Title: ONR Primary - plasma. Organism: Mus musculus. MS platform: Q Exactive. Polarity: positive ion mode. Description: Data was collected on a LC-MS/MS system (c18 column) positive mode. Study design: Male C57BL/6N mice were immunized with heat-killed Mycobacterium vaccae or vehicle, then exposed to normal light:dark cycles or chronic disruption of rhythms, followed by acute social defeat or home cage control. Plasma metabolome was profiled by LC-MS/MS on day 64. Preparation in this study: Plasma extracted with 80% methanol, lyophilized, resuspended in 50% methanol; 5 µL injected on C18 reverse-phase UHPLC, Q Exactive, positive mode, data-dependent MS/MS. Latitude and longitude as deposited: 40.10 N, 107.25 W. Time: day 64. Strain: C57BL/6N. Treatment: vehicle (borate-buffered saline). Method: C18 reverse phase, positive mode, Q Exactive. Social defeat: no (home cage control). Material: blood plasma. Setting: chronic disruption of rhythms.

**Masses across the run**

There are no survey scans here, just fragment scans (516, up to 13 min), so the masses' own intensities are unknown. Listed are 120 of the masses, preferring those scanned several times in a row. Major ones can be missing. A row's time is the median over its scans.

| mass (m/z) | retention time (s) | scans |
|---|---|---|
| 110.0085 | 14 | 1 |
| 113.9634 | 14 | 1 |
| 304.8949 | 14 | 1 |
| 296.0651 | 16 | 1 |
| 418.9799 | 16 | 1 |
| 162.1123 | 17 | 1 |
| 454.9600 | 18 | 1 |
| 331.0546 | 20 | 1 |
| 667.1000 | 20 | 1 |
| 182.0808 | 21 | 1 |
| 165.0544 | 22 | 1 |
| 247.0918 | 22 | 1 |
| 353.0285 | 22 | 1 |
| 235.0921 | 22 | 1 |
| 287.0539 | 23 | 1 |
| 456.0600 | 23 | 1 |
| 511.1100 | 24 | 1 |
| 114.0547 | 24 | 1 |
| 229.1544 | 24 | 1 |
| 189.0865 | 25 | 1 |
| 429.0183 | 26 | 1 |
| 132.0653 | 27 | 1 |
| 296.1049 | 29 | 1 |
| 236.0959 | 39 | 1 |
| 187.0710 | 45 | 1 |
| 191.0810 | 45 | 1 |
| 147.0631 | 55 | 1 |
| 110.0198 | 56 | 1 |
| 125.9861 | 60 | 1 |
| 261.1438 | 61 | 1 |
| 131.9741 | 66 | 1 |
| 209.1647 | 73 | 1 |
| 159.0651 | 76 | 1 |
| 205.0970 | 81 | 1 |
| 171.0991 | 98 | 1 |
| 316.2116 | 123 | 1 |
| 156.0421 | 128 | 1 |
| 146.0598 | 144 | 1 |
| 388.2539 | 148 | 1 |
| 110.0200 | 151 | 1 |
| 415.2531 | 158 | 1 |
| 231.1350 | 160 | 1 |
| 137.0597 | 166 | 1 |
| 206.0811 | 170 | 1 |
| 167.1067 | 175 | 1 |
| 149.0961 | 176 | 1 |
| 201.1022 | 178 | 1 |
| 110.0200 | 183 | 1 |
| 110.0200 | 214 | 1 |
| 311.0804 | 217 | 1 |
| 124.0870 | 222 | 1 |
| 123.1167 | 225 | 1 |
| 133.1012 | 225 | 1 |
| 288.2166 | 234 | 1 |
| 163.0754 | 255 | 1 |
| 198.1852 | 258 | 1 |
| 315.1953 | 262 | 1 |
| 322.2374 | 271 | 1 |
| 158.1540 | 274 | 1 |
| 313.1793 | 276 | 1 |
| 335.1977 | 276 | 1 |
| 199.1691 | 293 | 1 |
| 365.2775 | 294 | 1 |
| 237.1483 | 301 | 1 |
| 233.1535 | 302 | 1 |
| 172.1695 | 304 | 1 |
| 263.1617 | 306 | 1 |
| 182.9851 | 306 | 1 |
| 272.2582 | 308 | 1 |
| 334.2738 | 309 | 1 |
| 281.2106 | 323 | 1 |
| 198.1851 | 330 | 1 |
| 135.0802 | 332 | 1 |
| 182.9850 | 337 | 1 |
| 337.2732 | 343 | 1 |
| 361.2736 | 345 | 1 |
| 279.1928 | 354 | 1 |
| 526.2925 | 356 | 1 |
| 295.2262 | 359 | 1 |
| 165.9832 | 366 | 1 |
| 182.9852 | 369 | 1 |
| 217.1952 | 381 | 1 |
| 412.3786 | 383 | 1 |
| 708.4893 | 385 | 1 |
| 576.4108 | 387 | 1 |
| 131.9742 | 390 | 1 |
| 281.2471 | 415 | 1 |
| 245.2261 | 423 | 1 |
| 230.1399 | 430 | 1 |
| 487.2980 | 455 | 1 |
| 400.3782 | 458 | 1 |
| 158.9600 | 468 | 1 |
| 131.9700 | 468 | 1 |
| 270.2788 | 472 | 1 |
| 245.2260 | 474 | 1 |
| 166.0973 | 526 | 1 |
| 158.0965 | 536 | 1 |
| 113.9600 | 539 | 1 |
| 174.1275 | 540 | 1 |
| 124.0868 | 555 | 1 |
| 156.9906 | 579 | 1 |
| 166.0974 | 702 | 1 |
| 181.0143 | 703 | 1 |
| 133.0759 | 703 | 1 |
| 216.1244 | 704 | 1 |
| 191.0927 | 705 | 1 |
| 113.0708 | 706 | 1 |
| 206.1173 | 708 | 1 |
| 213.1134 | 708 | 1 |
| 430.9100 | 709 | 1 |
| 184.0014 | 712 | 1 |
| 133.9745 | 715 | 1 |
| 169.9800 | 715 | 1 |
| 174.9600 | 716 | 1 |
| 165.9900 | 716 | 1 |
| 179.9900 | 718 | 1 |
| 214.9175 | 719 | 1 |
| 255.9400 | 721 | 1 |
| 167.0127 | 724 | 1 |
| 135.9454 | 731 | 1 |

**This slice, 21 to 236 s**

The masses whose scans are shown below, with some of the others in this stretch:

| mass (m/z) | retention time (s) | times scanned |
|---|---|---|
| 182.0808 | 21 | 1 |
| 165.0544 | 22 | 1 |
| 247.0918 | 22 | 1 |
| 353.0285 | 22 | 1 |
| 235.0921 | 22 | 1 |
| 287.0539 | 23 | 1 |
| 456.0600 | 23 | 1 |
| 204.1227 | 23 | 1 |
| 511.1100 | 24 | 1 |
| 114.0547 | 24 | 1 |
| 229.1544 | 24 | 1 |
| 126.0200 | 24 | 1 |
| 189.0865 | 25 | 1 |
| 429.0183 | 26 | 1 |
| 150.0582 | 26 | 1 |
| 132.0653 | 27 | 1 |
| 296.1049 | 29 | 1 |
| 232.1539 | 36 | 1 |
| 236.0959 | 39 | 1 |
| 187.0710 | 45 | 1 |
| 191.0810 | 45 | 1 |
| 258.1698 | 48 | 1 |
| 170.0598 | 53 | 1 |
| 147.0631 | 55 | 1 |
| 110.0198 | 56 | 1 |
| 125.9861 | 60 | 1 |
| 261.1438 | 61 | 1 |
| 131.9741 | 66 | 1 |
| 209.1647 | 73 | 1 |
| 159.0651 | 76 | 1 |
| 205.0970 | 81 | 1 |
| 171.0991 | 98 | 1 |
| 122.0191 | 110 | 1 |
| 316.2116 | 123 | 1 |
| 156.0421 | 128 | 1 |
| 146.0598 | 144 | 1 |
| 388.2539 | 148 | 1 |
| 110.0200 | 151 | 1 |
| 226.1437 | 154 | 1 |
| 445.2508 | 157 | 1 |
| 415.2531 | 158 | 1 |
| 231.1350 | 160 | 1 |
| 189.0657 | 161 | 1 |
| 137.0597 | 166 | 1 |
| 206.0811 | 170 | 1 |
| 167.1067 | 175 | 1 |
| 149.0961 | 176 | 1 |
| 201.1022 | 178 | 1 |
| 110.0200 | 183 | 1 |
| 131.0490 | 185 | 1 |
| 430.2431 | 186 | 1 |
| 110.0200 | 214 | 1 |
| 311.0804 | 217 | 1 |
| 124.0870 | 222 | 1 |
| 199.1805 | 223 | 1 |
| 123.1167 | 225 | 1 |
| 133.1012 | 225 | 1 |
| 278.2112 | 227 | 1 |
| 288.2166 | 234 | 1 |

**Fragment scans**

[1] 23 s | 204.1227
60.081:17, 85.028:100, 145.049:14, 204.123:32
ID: The ion is C9H18NO4+. Confidence 1.00. Class: Carboxylic acids and derivatives.
Peaks: 60.081 C3H10N+ (C6H8O4 lost); 85.028 C4H5O2+ (C5H13NO2 lost); 145.049 C6H9O4+ (C3H9N lost); 204.123 C9H18NO4+ (precursor)

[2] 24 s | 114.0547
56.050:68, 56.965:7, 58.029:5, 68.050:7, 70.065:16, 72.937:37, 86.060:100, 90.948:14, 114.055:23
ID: The ion is C5H8NO2+. Confidence 1.00.
Peaks: 56.050 C3H6N+ (C2H2O2 lost); 58.029 C2H4NO+ (C3H4O lost); 68.050 C4H6N+ (CH2O2 lost); 70.065 C4H8N+ (CO2 lost); 86.060 C4H8NO+ (CO lost); 114.055 C5H8NO2+ (precursor)

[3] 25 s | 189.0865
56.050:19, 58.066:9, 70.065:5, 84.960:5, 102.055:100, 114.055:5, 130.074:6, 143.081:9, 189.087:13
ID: The ion is C7H13N2O4+. Possibly formed in the source. Confidence 1.00.
Peaks: 56.050 C3H6N+ (C4H7NO4 lost); 58.066 C3H8N+ (C4H5NO4 lost); 70.065 C4H8N+ (C3H5NO4 lost); 102.055 C4H8NO2+ (C3H5NO2 lost); 114.055 C5H8NO2+ (C2H5NO2 lost); 143.081 C6H11N2O2+ (CH2O2 lost); 189.087 C7H13N2O4+ (precursor)

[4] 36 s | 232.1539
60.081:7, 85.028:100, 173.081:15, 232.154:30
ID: C11H21NO4, seen as [M+H]+: CAR 4:0.
Peaks: 60.081 C3H10N+ (C8H12O4 lost); 85.028 C4H5O2+ (C7H17NO2 lost); 173.081 C8H13O4+ (C3H9N lost); 232.154 C11H22NO4+ (precursor)

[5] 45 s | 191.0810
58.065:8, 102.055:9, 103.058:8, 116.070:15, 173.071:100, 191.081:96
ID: C10H11N2O2+; most likely C10H10N2O2 as [M+H]+. No structure assigned. Confidence 0.99.
Ranked candidates for C10H10N2O2 [M+H]+: Procodazole, O=C(O)CCc1nc2ccccc2[nH]1 0.48; other 0.52
Peaks: 102.055 C4H8NO2+ (C6H3N lost); 173.071 C10H9N2O+ (H2O lost); 191.081 C10H11N2O2+ (precursor)

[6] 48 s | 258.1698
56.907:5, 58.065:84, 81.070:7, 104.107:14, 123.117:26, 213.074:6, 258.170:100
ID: C13H24NO4+; most likely C13H23NO4 as [M+H]+. No structure assigned. Confidence 0.97.
Ranked candidates for C13H23NO4 [M+H]+: 4-oxo-4-(2,2,6,6-tetramethylpiperidin-4-yl)oxybutanoic acid, CC1(C)CC(OC(=O)CCC(=O)O)CC(C)(C)N1 0.39; COC(=O)CC(=O)OC1CC(C)(C)NC(C)(C)C1 0.07; other 0.54
Peaks: 58.065 C3H8N+; 81.070 C6H9+ (C7H15NO4 lost); 104.107 C5H14NO+ (C8H10O3 lost); 123.117 C9H15+ (C4H9NO4 lost); 258.170 C13H24NO4+ (precursor)

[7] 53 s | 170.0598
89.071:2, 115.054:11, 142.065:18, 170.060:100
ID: Tentatively Indoleacrylic acid, O=C(O)C=Cc1c[nH]c2ccccc12 (C11H9NO2, [M+H-H2O]+). Confidence 0.50.
Ranked candidates for C11H9NO2 [M+H-H2O]+: Indoleacrylic acid, O=C(O)C=Cc1c[nH]c2ccccc12 0.50; 3-amino-2-naphthoic acid, Nc1cc2ccccc2cc1C(=O)O 0.09; other 0.41
Peaks: 115.054 C9H7+ (C2HNO lost); 142.065 C10H8N+ (CO lost); 170.060 C11H8NO+ (precursor)

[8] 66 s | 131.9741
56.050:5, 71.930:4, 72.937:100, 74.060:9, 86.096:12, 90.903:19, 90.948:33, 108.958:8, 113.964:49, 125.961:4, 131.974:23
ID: Reads as inorganic or metal-containing ion. Confidence 0.80.

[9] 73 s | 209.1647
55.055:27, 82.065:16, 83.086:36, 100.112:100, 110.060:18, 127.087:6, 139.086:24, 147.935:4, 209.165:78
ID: The ion is C12H21N2O+. Confidence 1.00.
Peaks: 55.055 C4H7+ (C8H14N2O lost); 82.065 C5H8N+ (C7H13NO lost); 83.086 C6H11+ (C6H10N2O lost); 100.112 C6H14N+ (C6H7NO lost); 110.060 C6H8NO+ (C6H13N lost); 127.087 C6H11N2O+ (C6H10 lost); 139.086 C7H11N2O+ (C5H10 lost); 209.165 C12H21N2O+ (precursor)

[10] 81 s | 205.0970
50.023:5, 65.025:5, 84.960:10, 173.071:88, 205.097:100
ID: C11H13N2O2+; most likely C11H12N2O2 as [M+H]+. No structure assigned. Confidence 0.91.
Ranked candidates for C11H12N2O2 [M+H]+: 2-(dimethoxymethyl)-1,8-naphthyridine, COC(OC)c1ccc2cccnc2n1 0.11; other 0.89
Peaks: 173.071 C10H9N2O+ (CH4O lost); 205.097 C11H13N2O2+ (precursor)

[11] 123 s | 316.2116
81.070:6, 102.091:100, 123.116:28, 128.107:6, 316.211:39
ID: C16H30NO5+; most likely C16H29NO5 as [M+H]+. No structure assigned. Confidence 0.91.
Ranked candidates for C16H29NO5 [M+H]+: COC(=O)CCC(=O)OCCN1C(C)(C)CC(O)CC1(C)C 0.11; CC1(C)CC(OC(=O)CCCC(=O)O)CC(C)(C)N1CCO (in silico) 0.03; COC(=O)CCC(=O)OC1CC(C)(C)N(CCO)C(C)(C)C1 (in silico) 0.03; other 0.83
Peaks: 81.070 C6H9+; 102.091 C5H12NO+; 123.116 C9H15+ (C7H15NO5 lost); 128.107 C7H14NO+ (C9H16O4 lost); 316.211 C16H30NO5+ (precursor)

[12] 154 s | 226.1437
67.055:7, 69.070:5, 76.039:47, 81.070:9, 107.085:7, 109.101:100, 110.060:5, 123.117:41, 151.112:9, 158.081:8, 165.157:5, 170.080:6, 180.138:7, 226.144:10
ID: The ion is C12H20NO3+. Confidence 1.00.
Peaks: 67.055 C5H7+ (C7H13NO3 lost); 69.070 C5H9+ (C7H11NO3 lost); 76.039 C2H6NO2+ (C10H14O lost); 81.070 C6H9+ (C6H11NO3 lost); 107.085 C8H11+ (C4H9NO3 lost); 109.101 C8H13+ (C4H7NO3 lost); 110.060 C6H8NO+ (C6H12O2 lost); 123.117 C9H15+ (C3H5NO3 lost); 151.112 C10H15O+ (C2H5NO2 lost); 158.081 C7H12NO3+ (C5H8 lost); 170.080 C8H12NO3+ (C4H8 lost); 180.138 C11H18NO+ (CH2O2 lost); 226.144 C12H20NO3+ (precursor)

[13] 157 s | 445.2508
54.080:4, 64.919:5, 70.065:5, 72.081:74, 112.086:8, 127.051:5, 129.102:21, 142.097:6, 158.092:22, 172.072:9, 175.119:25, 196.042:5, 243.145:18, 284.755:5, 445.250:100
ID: C17H33N8O6+; most likely C17H32N8O6 as [M+H]+. No structure assigned. Confidence 0.93. Class: Polypeptides.
Peaks: 70.065 C4H8N+; 72.081 C4H10N+; 112.086 C5H10N3+; 129.102 C6H13N2O+; 142.097 C6H12N3O+; 158.092 C6H12N3O2+; 172.072 C6H10N3O3+; 175.119 C6H15N4O2+; 243.145 C10H19N4O3+; 445.250 C17H33N8O6+ (precursor)

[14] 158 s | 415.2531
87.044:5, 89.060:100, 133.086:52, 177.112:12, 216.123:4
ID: Best structure, with high confidence: Nonaethylene glycol, OCCOCCOCCOCCOCCOCCOCCOCCOCCO (C18H38O10, [M+H]+). Confidence 0.92. Class: Organooxygen compounds.
Ranked candidates for C18H38O10 [M+H]+: Nonaethylene glycol, OCCOCCOCCOCCOCCOCCOCCOCCOCCO 0.92; other 0.08
Peaks: 87.044 C4H7O2+; 89.060 C4H9O2+ (*CCOCCO); 133.086 C6H13O3+ (*CCOCCOCCO); 177.112 C8H17O4+ (*CCOCCOCCOCCO)

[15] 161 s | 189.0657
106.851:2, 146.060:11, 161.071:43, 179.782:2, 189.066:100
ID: C10H9N2O2+; most likely C10H8N2O2 as [M+H]+. No structure assigned. Confidence 0.94.
Peaks: 146.060 C9H8NO+ (HNCO lost); 161.071 C9H9N2O+ (CO lost); 189.066 C10H9N2O2+ (precursor)

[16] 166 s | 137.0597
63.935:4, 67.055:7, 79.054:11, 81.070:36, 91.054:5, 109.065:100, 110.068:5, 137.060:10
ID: The ion is C8H9O2+. Confidence 1.00.
Peaks: 67.055 C5H7+ (C3H2O2 lost); 79.054 C6H7+ (C2H2O2 lost); 81.070 C6H9+ (C2O2 lost); 91.054 C7H7+ (CH2O2 lost); 109.065 C7H9O+ (CO lost); 137.060 C8H9O2+ (precursor)

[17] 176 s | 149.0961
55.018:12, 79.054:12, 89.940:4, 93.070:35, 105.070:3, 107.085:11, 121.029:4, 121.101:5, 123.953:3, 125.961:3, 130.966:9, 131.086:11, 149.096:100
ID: The ion is C10H13O+. Confidence 1.00.
Peaks: 55.018 C3H3O+ (C7H10 lost); 79.054 C6H7+ (C4H6O lost); 93.070 C7H9+ (C3H4O lost); 105.070 C8H9+ (C2H4O lost); 107.085 C8H11+ (C2H2O lost); 121.101 C9H13+ (CO lost); 131.086 C10H11+ (H2O lost); 149.096 C10H13O+ (precursor)

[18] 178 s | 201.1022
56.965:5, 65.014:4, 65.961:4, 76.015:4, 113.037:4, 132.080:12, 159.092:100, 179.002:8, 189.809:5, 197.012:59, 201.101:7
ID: The ion is C12H13N2O+. Confidence 0.99.
Ranked candidates for C12H12N2O [M+H]+: 1-(2,4-dihydro-1H-pyrrolo[2,3-b]indol-3-yl)ethanone, CC(=O)N1CCc2c1[nH]c1ccccc21 0.13; N-(5-aminonaphthalen-1-yl)acetamide, CC(=O)Nc1cccc2c(N)cccc12 0.08; other 0.79
Peaks: 65.014 C3HN2+ (C9H12O lost); 132.080 C9H10N+ (C3H3NO lost); 159.092 C10H11N2+ (C2H2O lost); 201.101 C12H13N2O+ (precursor)

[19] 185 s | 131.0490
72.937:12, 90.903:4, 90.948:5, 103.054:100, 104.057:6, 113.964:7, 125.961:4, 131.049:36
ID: The ion is C9H7O+. Confidence 1.00.
Ranked candidates for C9H8O2 [M+H-H2O]+: Cinnamic acid, O=C(O)C=Cc1ccccc1 0.14; other 0.86
Peaks: 103.054 C8H7+ (CO lost); 131.049 C9H7O+ (precursor)

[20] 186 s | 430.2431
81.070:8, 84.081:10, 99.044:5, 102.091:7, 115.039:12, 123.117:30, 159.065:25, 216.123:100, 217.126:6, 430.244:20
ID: The ion is C21H36NO8+. Confidence 0.99.
Peaks: 81.070 C6H9+; 84.081 C5H10N+; 99.044 C5H7O2+; 102.091 C5H12NO+; 115.039 C5H7O3+; 123.117 C9H15+; 159.065 C7H11O4+; 216.123 C10H18NO4+; 430.244 C21H36NO8+ (precursor)

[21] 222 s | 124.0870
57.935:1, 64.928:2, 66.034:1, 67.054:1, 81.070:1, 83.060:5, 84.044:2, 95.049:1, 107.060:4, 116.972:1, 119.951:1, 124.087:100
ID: The ion is C6H10N3+. Confidence 1.00.
Peaks: 66.034 C4H4N+ (C2H6N2 lost); 67.054 C5H7+ (CH3N3 lost); 83.060 C4H7N2+ (C2H3N lost); 107.060 C6H7N2+ (NH3 lost); 124.087 C6H10N3+ (precursor)

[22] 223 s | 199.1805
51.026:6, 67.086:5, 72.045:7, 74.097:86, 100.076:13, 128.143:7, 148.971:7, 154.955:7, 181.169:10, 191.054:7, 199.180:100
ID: C11H23N2O+; most likely C11H22N2O as [M+H]+. No structure assigned. Confidence 0.91.
Ranked candidates for C11H22N2O [M+H]+: 3-cyclohexyl-1,1-diethylurea, CCN(CC)C(=O)NC1CCCCC1 0.20; other 0.80
Peaks: 72.045 C3H6NO+ (C8H17N lost); 74.097 C4H12N+ (C7H11NO lost); 100.076 C5H10NO+ (C6H13N lost); 128.143 C8H18N+ (C3H5NO lost); 181.169 C11H21N2+ (H2O lost); 199.180 C11H23N2O+ (precursor)

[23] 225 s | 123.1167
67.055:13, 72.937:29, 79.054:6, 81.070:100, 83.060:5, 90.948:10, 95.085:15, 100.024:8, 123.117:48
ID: The ion is C9H15+. Confidence 1.00.
Peaks: 67.055 C5H7+ (C4H8 lost); 79.054 C6H7+ (C3H8 lost); 81.070 C6H9+ (C3H6 lost); 95.085 C7H11+ (C2H4 lost); 123.117 C9H15+ (precursor)

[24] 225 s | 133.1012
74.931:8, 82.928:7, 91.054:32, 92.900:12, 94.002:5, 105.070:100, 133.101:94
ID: The ion is C10H13+. Confidence 1.00.
Peaks: 91.054 C7H7+ (C3H6 lost); 105.070 C8H9+ (C2H4 lost); 133.101 C10H13+ (precursor)

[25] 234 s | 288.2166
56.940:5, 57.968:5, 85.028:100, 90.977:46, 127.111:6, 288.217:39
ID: The ion is C15H30NO4+. Confidence 1.00.
Peaks: 85.028 C4H5O2+; 127.111 C8H15O+ (C7H15NO3 lost); 288.217 C15H30NO4+ (precursor)

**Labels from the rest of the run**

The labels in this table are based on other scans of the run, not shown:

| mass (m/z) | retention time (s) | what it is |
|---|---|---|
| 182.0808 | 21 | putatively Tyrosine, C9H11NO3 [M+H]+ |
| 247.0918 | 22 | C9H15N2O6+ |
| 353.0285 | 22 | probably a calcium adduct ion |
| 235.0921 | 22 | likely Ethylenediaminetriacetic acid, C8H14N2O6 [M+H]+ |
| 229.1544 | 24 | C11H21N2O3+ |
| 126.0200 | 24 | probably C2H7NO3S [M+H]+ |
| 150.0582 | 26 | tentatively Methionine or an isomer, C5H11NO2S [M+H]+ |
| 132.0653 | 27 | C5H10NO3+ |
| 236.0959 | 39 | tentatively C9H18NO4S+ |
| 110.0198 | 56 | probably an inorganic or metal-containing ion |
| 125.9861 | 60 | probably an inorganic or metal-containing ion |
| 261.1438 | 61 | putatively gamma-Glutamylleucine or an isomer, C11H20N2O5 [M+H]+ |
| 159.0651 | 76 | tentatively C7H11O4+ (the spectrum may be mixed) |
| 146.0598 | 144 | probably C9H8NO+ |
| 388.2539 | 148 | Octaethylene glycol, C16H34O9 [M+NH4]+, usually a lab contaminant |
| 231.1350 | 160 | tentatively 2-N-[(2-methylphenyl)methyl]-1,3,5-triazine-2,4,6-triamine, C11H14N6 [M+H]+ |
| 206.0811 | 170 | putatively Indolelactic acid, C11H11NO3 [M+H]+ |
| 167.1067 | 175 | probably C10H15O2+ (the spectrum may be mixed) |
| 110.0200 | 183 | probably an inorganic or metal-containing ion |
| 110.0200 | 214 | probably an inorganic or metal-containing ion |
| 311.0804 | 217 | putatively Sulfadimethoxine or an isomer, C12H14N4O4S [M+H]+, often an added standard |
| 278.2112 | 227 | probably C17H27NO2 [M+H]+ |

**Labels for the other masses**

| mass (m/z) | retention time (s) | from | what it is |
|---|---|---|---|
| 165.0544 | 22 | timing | probably [M+H-NH3]+ of the molecule that gives 182.0808 (putatively Tyrosine) |
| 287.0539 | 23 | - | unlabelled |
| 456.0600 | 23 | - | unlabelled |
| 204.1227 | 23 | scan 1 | C9H18NO4+ |
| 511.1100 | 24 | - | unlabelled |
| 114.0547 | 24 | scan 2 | C5H8NO2+ |
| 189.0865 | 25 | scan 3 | C7H13N2O4+ |
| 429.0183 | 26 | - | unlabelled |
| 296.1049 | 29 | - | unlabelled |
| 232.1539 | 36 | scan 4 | putatively CAR 4:0, C11H21NO4 [M+H]+ |
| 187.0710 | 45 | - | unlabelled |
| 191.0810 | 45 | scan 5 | probably C10H10N2O2 [M+H]+ |
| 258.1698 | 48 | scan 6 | probably C13H23NO4 [M+H]+ |
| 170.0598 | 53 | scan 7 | tentatively Indoleacrylic acid, C11H9NO2 [M+H-H2O]+ |
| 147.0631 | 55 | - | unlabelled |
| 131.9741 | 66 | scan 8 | probably an inorganic or metal-containing ion |
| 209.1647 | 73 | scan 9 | C12H21N2O+ |
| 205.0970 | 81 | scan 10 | probably C11H12N2O2 [M+H]+ |
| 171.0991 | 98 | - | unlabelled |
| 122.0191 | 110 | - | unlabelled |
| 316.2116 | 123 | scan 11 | probably C16H29NO5 [M+H]+ |
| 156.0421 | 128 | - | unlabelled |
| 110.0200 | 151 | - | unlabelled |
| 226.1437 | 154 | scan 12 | C12H20NO3+ |
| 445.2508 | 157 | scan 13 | probably C17H32N8O6 [M+H]+ |
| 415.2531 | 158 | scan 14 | Nonaethylene glycol, C18H38O10 [M+H]+, usually a lab contaminant |
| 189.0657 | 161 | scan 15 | probably C10H8N2O2 [M+H]+ |
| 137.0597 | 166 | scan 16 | C8H9O2+ |
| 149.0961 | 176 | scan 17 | C10H13O+ |
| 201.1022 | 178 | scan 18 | C12H13N2O+ |
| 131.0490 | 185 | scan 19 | C9H7O+ |
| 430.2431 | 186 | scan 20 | C21H36NO8+ |
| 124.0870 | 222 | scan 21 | C6H10N3+ |
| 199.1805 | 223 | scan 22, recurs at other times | probably C11H22N2O [M+H]+ (perhaps background, or a peak's tail) |
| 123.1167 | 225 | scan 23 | C9H15+ |
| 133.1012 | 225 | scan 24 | C10H13+ |
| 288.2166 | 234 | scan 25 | C15H30NO4+ |

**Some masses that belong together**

- At 21 s, 2 masses probably come from one molecule, putatively Tyrosine (C9H11NO3): 182.0808 [M+H]+ and 165.0544 [M+H-NH3]+.